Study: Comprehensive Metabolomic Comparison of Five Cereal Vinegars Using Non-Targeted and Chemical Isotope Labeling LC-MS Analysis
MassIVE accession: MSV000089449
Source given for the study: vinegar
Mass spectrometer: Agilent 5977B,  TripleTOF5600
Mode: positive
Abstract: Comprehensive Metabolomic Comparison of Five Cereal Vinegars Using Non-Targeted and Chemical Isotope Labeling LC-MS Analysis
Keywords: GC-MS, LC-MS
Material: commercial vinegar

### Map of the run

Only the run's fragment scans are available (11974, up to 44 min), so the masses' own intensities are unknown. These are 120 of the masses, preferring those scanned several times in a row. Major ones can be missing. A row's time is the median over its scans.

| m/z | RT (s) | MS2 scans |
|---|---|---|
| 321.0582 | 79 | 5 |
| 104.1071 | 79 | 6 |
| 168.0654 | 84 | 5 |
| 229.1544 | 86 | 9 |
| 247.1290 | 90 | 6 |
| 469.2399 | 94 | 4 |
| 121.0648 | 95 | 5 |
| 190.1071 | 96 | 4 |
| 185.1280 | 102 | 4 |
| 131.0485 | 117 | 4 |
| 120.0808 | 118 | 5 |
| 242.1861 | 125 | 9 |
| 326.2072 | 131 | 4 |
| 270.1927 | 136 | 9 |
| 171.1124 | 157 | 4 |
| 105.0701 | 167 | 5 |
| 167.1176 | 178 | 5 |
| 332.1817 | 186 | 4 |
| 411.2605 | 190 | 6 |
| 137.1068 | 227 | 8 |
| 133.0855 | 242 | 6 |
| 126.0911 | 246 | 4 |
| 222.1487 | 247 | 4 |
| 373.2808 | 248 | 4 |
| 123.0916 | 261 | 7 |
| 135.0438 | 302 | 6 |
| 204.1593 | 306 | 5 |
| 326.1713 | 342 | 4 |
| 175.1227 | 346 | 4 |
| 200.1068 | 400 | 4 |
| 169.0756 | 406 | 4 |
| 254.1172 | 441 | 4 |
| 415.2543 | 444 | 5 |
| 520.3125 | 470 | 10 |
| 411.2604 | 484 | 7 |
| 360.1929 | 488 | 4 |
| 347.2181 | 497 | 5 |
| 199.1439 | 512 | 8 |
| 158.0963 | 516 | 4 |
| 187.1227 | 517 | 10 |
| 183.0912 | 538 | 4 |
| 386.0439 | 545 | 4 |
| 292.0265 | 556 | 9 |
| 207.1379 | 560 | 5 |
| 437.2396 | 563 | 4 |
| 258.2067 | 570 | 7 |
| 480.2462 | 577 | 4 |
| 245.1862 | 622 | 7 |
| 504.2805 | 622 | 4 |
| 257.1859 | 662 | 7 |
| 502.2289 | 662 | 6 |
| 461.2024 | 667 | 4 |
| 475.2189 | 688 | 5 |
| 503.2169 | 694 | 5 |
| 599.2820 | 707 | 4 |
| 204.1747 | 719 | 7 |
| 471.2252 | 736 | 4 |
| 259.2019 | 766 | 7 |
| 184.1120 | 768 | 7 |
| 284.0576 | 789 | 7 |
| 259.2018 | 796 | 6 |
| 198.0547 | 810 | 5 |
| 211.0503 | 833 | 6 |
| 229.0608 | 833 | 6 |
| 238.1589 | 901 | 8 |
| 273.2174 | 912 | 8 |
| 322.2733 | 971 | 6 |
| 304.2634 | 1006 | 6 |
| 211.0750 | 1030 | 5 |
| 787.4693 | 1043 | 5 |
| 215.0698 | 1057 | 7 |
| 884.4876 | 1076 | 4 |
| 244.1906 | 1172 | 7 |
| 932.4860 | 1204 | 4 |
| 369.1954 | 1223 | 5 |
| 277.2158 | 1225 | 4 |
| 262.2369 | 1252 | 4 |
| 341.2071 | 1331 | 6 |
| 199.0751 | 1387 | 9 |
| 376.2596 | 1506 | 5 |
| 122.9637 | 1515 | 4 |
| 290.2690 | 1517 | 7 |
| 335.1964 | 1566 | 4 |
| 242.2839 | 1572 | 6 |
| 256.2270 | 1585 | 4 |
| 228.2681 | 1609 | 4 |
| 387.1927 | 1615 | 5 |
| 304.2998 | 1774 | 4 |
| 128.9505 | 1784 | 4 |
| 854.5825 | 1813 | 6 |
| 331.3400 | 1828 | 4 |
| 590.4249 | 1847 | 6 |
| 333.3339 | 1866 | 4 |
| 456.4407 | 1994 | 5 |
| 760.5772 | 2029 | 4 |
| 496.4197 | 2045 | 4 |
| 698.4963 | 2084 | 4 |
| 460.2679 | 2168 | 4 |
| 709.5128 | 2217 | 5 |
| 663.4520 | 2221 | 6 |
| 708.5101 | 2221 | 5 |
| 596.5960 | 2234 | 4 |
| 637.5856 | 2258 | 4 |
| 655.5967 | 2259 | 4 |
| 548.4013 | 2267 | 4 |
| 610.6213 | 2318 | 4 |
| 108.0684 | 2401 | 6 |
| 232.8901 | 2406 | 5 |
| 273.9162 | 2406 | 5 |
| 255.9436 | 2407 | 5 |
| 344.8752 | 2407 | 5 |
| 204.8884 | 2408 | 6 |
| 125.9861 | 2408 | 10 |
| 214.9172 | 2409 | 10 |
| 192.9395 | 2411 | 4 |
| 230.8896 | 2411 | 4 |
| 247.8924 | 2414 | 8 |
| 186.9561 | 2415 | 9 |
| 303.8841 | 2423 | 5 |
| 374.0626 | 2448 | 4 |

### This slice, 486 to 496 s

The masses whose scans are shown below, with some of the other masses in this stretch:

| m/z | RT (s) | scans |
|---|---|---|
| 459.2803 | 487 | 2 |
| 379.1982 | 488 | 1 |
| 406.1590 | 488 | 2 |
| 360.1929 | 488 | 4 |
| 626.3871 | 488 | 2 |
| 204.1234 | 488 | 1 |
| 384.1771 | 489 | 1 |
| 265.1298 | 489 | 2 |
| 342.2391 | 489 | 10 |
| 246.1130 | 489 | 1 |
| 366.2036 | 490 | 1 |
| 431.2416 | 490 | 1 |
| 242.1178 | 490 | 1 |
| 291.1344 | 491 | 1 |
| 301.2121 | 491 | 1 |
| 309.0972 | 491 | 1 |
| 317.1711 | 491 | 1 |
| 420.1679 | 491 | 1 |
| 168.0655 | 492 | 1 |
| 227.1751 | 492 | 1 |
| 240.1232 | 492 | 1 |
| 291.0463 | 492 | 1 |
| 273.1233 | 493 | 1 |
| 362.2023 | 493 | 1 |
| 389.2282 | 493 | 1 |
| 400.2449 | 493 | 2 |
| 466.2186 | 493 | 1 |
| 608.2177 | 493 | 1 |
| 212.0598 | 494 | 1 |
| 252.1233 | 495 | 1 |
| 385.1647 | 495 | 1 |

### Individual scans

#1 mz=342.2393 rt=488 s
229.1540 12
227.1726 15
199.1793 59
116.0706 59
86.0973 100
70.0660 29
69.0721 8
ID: [M+H]+ of C17H31N3O4; a weak lead is Ile-Ile-Pro, CCC(C)C(N)C(=O)NC(C(=O)N1CCCC1C(=O)O)C(C)CC or something close to it. Estimated probability 0.53. Likely class: Carboxylic acids and derivatives.
Possible structures for C17H31N3O4 [M+H]+ (probability): Ile-Ile-Pro, CCC(C)C(N)C(=O)NC(C(=O)N1CCCC1C(=O)O)C(C)CC (0.13); Ile-Leu-Pro, CCC(C)C(N)C(=O)NC(CC(C)C)C(=O)N1CCCC1C(=O)O (0.08); Leu-Ile-Pro, CCC(C)C(NC(=O)C(N)CC(C)C)C(=O)N1CCCC1C(=O)O (0.05); Leu-Leu-Pro, CC(C)CC(N)C(=O)NC(CC(C)C)C(=O)N1CCCC1C(=O)O (0.05); not listed (0.69)
Peaks: 70.0660: C4H8N+; 86.0973: C5H12N+; 116.0706: C5H10NO2+; 229.1540: C11H21N2O3+

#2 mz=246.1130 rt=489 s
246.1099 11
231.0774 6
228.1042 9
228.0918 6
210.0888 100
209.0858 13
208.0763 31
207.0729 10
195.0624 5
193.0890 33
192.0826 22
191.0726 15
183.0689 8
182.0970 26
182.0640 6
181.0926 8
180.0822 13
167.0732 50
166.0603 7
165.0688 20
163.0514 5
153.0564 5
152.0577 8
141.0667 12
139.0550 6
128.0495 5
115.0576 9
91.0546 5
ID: Mass differences fit 3 H2O to 192.0826, CH2O2 + H2O to 182.0970. Small ions: 128.0495 C9H6N+. Formula: undetermined. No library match.

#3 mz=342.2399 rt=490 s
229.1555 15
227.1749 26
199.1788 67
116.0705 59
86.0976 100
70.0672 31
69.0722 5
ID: Small ions: 116.0705 C5H10NO2+, 86.0976 C5H12N+. Often a marker: 86.0976 (leucine or isoleucine immonium); isomers are possible. Formula: undetermined. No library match.

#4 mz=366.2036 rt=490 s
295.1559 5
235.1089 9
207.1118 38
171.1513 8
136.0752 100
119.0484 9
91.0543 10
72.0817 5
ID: [M+H]+ of C18H27N3O5; a weak lead is Ala-Tyr-Leu, CC(C)CC(NC(=O)C(Cc1ccc(O)cc1)NC(=O)C(C)N)C(=O)O or something close to it. Estimated probability 0.52.
Peaks: 72.0817: C4H10N+; 91.0543: C7H7+; 119.0484: C8H7O+; 136.0752: C8H10NO+; 207.1118: C11H15N2O2+; 235.1089: C12H15N2O3+; 295.1559: C16H23O5+ (loss of C2H5N3)

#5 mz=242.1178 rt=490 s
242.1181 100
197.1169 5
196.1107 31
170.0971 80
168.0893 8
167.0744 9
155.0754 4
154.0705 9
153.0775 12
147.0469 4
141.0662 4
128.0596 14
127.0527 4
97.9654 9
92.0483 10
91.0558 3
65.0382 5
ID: Small ions: 170.0971 C12H12N+, 65.0382 C5H5+. Formula: undetermined. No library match.

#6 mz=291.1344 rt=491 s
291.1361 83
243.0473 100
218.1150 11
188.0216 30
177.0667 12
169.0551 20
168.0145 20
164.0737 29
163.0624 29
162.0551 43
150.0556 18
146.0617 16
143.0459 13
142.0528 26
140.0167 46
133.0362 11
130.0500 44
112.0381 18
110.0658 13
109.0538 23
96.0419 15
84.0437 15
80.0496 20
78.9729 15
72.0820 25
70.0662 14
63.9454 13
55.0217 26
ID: Small ions: 130.0500 C5H8NO3+, 80.0496 C5H6N+, 72.0820 C4H10N+, 70.0662 C4H8N+. Formula: undetermined. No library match.

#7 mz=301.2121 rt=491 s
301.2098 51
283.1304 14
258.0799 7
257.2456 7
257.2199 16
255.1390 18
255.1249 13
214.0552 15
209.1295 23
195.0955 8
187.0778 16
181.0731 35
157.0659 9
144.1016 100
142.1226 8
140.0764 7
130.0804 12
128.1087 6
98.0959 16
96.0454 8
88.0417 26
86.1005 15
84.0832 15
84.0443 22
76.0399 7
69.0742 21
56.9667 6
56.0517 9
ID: Small ions: 98.0959 C6H12N+, 96.0454 C5H6NO+, 84.0443 C4H6NO+, 76.0399 C2H6NO2+. Often a marker: 84.0443 (glutamate or glutamine fragment); isomers are possible. Formula: undetermined. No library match.

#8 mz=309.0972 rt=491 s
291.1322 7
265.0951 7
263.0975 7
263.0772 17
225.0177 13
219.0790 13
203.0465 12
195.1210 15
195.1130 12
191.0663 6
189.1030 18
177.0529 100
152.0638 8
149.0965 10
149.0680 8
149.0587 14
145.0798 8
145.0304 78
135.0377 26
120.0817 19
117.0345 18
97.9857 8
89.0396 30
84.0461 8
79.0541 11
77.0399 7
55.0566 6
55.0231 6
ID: Small ions: 120.0817 C8H10N+, 89.0396 C7H5+, 79.0541 C6H7+. Often a marker: 120.0817 (phenylalanine immonium); isomers are possible. Formula: undetermined. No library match.

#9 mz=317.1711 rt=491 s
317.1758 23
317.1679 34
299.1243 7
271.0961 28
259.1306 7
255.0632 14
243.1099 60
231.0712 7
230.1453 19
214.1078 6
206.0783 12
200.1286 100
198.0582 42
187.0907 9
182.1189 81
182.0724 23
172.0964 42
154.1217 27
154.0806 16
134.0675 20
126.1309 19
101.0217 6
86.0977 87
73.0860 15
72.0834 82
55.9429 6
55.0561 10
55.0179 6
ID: Small ions: 86.0977 C5H12N+, 55.0179 C3H3O+. Often a marker: 86.0977 (leucine or isoleucine immonium); isomers are possible. Formula: undetermined. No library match.

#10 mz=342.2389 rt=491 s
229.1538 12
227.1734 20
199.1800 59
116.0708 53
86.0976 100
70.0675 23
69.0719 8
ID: [M+H]+ of C17H31N3O4; a weak lead is Ile-Ile-Pro, CCC(C)C(N)C(=O)NC(C(=O)N1CCCC1C(=O)O)C(C)CC or something close to it. Estimated probability 0.53. Likely class: Carboxylic acids and derivatives.
Possible structures for C17H31N3O4 [M+H]+ (probability): Ile-Ile-Pro, CCC(C)C(N)C(=O)NC(C(=O)N1CCCC1C(=O)O)C(C)CC (0.13); Ile-Leu-Pro, CCC(C)C(N)C(=O)NC(CC(C)C)C(=O)N1CCCC1C(=O)O (0.08); Leu-Ile-Pro, CCC(C)C(NC(=O)C(N)CC(C)C)C(=O)N1CCCC1C(=O)O (0.05); Leu-Leu-Pro, CC(C)CC(N)C(=O)NC(CC(C)C)C(=O)N1CCCC1C(=O)O (0.05); not listed (0.69)
Peaks: 86.0976: C5H12N+; 116.0708: C5H10NO2+; 199.1800: C11H23N2O+; 229.1538: C11H21N2O3+

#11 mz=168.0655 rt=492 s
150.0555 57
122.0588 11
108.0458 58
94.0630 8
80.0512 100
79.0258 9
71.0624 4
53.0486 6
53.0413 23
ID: Ion formula probably C8H10NO3+. This spectrum alone may not be enough to confirm it.

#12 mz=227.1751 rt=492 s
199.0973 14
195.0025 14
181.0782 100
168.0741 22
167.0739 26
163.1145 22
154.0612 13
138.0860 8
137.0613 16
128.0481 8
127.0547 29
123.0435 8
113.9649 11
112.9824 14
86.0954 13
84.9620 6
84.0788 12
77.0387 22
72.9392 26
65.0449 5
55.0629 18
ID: Ion formula probably C12H23N2O2+. Some main peaks are unassigned, so the spectrum may be mixed.

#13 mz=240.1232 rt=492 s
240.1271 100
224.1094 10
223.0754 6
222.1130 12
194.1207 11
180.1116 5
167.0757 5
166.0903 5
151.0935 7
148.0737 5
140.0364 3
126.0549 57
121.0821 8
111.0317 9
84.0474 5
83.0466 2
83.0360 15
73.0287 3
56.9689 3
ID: Mass differences fit H2O to 222.1130. Tentative formulas, best first: C12H18NO4+, score 0.81. The first would be C12H17NO4 as [M+H]+. If C12H18NO4+: assigned product ions: 222.1130 C12H16NO3+, 126.0549 C6H8NO2+, 73.0287 C3H5O2+. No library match.

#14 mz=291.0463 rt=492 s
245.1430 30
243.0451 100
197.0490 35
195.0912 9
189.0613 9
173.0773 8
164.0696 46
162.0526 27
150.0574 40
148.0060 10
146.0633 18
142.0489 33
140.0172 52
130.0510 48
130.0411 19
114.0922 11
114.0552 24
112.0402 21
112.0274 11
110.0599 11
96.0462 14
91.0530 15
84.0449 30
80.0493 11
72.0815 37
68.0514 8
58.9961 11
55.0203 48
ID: Mass differences fit CH4S to 243.0451. Small ions: 130.0510 C5H8NO3+, 112.0402 C5H6NO2+, 84.0449 C4H6NO+, 80.0493 C5H6N+, 72.0815 C4H10N+. Often a marker: 84.0449 (glutamate or glutamine fragment); isomers are possible. Tentative formulas, best first: C10H15N2O4S2+, score 0.08. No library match.

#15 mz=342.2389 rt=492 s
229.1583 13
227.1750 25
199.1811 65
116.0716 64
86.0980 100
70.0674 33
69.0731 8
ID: Composition C17H32N3O4+; not identified further. Estimated probability 1.00. Likely class: Carboxylic acids and derivatives.
Peaks: 116.0716: C5H10NO2+; 199.1811: C11H23N2O+; 227.1750: C12H23N2O2+; 229.1583: C16H21O+

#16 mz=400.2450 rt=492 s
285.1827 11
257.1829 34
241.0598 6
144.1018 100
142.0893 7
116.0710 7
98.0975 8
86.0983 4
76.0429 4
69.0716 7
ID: Ion C19H34N3O6+, likely [M+H]+ of C19H33N3O6; structure open. Estimated probability 0.96. Likely class: Carboxylic acids and derivatives.
Peaks: 98.0975: C6H12N+; 116.0710: C5H10NO2+; 144.1018: C7H14NO2+; 285.1827: C14H25N2O4+

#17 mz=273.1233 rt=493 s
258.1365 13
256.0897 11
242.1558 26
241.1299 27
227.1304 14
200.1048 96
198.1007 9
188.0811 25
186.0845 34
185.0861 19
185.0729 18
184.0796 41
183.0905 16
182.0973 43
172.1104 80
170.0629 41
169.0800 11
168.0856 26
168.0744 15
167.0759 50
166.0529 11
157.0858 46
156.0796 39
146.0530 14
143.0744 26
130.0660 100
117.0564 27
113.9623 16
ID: Small ions: 130.0660 C9H8N+. Often a marker: 130.0660 (indole methylene); isomers are possible. Formula: undetermined. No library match.

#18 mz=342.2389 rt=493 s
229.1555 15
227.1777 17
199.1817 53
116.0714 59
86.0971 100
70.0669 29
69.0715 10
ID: [M+H]+ of C17H31N3O4; a weak lead is Ile-Ile-Pro, CCC(C)C(N)C(=O)NC(C(=O)N1CCCC1C(=O)O)C(C)CC or something close to it. Estimated probability 0.53. Likely class: Carboxylic acids and derivatives.
Possible structures for C17H31N3O4 [M+H]+ (probability): Ile-Ile-Pro, CCC(C)C(N)C(=O)NC(C(=O)N1CCCC1C(=O)O)C(C)CC (0.13); Ile-Leu-Pro, CCC(C)C(N)C(=O)NC(CC(C)C)C(=O)N1CCCC1C(=O)O (0.08); Leu-Ile-Pro, CCC(C)C(NC(=O)C(N)CC(C)C)C(=O)N1CCCC1C(=O)O (0.05); Leu-Leu-Pro, CC(C)CC(N)C(=O)NC(CC(C)C)C(=O)N1CCCC1C(=O)O (0.05); not listed (0.69)
Peaks: 86.0971: C5H12N+; 116.0714: C5H10NO2+; 199.1817: C11H23N2O+; 229.1555: C11H21N2O3+

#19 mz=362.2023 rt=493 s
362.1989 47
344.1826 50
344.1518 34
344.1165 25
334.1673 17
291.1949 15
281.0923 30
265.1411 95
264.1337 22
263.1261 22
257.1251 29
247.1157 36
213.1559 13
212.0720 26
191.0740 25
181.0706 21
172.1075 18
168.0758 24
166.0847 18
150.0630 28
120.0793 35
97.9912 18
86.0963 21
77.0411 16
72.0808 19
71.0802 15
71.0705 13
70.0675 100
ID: Small ions: 86.0963 C5H12N+, 72.0808 C4H10N+. Often a marker: 86.0963 (leucine or isoleucine immonium); isomers are possible. Formula: undetermined. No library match.

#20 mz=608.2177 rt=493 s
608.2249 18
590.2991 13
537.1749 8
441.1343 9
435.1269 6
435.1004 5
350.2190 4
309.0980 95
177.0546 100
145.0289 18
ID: Ion C25H38NO16+, likely [M+NH4]+ of C25H34O16; structure open. Estimated probability 0.97. Likely class: Cinnamic acids and derivatives.
Possible structures for C25H34O16 [M+NH4]+ (probability): COc1cc(C=CC(=O)OCC2OC(OC3C(O)COC(OC(CO)C(O)C(O)C=O)C3O)C(O)C2O)ccc1O (0.05); COc1cc(C=CC(=O)OCC2OC(OC3C(O)COC(OC4COC(O)C(O)C4O)C3O)C(O)C2O)ccc1O (0.05); not listed (0.90)
Peaks: 145.0289: C9H5O2+; 177.0546: C10H9O3+; 309.0980: C15H17O7+; 350.2190: C16H32NO7+; 435.1004: C13H23O16+; 608.2249: precursor

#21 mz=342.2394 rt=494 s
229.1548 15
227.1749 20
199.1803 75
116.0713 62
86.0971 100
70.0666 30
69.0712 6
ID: [M+H]+ of C17H31N3O4; a weak lead is Ile-Ile-Pro, CCC(C)C(N)C(=O)NC(C(=O)N1CCCC1C(=O)O)C(C)CC or something close to it. Estimated probability 0.53. Likely class: Carboxylic acids and derivatives.
Possible structures for C17H31N3O4 [M+H]+ (probability): Ile-Ile-Pro, CCC(C)C(N)C(=O)NC(C(=O)N1CCCC1C(=O)O)C(C)CC (0.13); Ile-Leu-Pro, CCC(C)C(N)C(=O)NC(CC(C)C)C(=O)N1CCCC1C(=O)O (0.08); Leu-Ile-Pro, CCC(C)C(NC(=O)C(N)CC(C)C)C(=O)N1CCCC1C(=O)O (0.05); Leu-Leu-Pro, CC(C)CC(N)C(=O)NC(CC(C)C)C(=O)N1CCCC1C(=O)O (0.05); not listed (0.69)
Peaks: 86.0971: C5H12N+; 116.0713: C5H10NO2+; 199.1803: C11H23N2O+; 227.1749: C12H23N2O2+; 229.1548: C11H21N2O3+

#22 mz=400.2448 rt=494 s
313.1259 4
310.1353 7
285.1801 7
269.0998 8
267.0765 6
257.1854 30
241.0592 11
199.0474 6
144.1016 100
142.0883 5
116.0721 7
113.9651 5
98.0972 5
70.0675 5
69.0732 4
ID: Ion C19H34N3O6+, likely [M+H]+ of C19H33N3O6; structure open. Estimated probability 0.94. Likely class: Carboxylic acids and derivatives.
Peaks: 98.0972: C6H12N+; 144.1016: C7H14NO2+; 241.0592: C10H11NO6+•; 257.1854: C13H25N2O3+; 285.1801: C14H25N2O4+

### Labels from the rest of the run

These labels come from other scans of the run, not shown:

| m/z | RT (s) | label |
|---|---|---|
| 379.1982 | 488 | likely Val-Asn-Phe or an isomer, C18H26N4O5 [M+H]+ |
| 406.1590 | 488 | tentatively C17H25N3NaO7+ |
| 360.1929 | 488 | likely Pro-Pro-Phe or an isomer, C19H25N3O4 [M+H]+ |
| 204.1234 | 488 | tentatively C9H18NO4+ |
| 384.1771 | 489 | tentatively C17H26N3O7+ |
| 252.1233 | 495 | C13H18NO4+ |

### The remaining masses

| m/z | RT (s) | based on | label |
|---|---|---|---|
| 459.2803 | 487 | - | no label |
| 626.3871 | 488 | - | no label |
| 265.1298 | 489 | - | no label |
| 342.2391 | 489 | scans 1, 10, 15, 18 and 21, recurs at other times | tentatively Ile-Ile-Pro or an isomer, C17H31N3O4 [M+H]+ (perhaps background, or a peak's tail) |
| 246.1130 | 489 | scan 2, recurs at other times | no label (perhaps background, or a peak's tail) |
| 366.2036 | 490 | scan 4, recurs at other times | tentatively Ala-Tyr-Leu or an isomer, C18H27N3O5 [M+H]+ (perhaps background, or a peak's tail) |
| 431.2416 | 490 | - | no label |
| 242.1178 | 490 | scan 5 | no label |
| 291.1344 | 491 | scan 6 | no label |
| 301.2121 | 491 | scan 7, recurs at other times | no label (perhaps background, or a peak's tail) |
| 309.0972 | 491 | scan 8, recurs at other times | no label (perhaps background, or a peak's tail) |
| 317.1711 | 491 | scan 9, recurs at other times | no label (perhaps background, or a peak's tail) |
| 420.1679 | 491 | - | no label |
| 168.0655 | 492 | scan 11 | tentatively C8H10NO3+ |
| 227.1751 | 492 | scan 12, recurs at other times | tentatively C12H23N2O2+ (the spectrum may be mixed) (perhaps background, or a peak's tail) |
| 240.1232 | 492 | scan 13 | no label |
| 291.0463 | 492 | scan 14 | no label |
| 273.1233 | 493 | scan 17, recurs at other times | no label (perhaps background, or a peak's tail) |
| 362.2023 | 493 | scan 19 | no label |
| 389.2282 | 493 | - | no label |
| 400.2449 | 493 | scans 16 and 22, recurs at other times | probably C19H33N3O6 [M+H]+ (perhaps background, or a peak's tail) |
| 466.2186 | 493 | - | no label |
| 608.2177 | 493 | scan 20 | probably C25H34O16 [M+NH4]+ |
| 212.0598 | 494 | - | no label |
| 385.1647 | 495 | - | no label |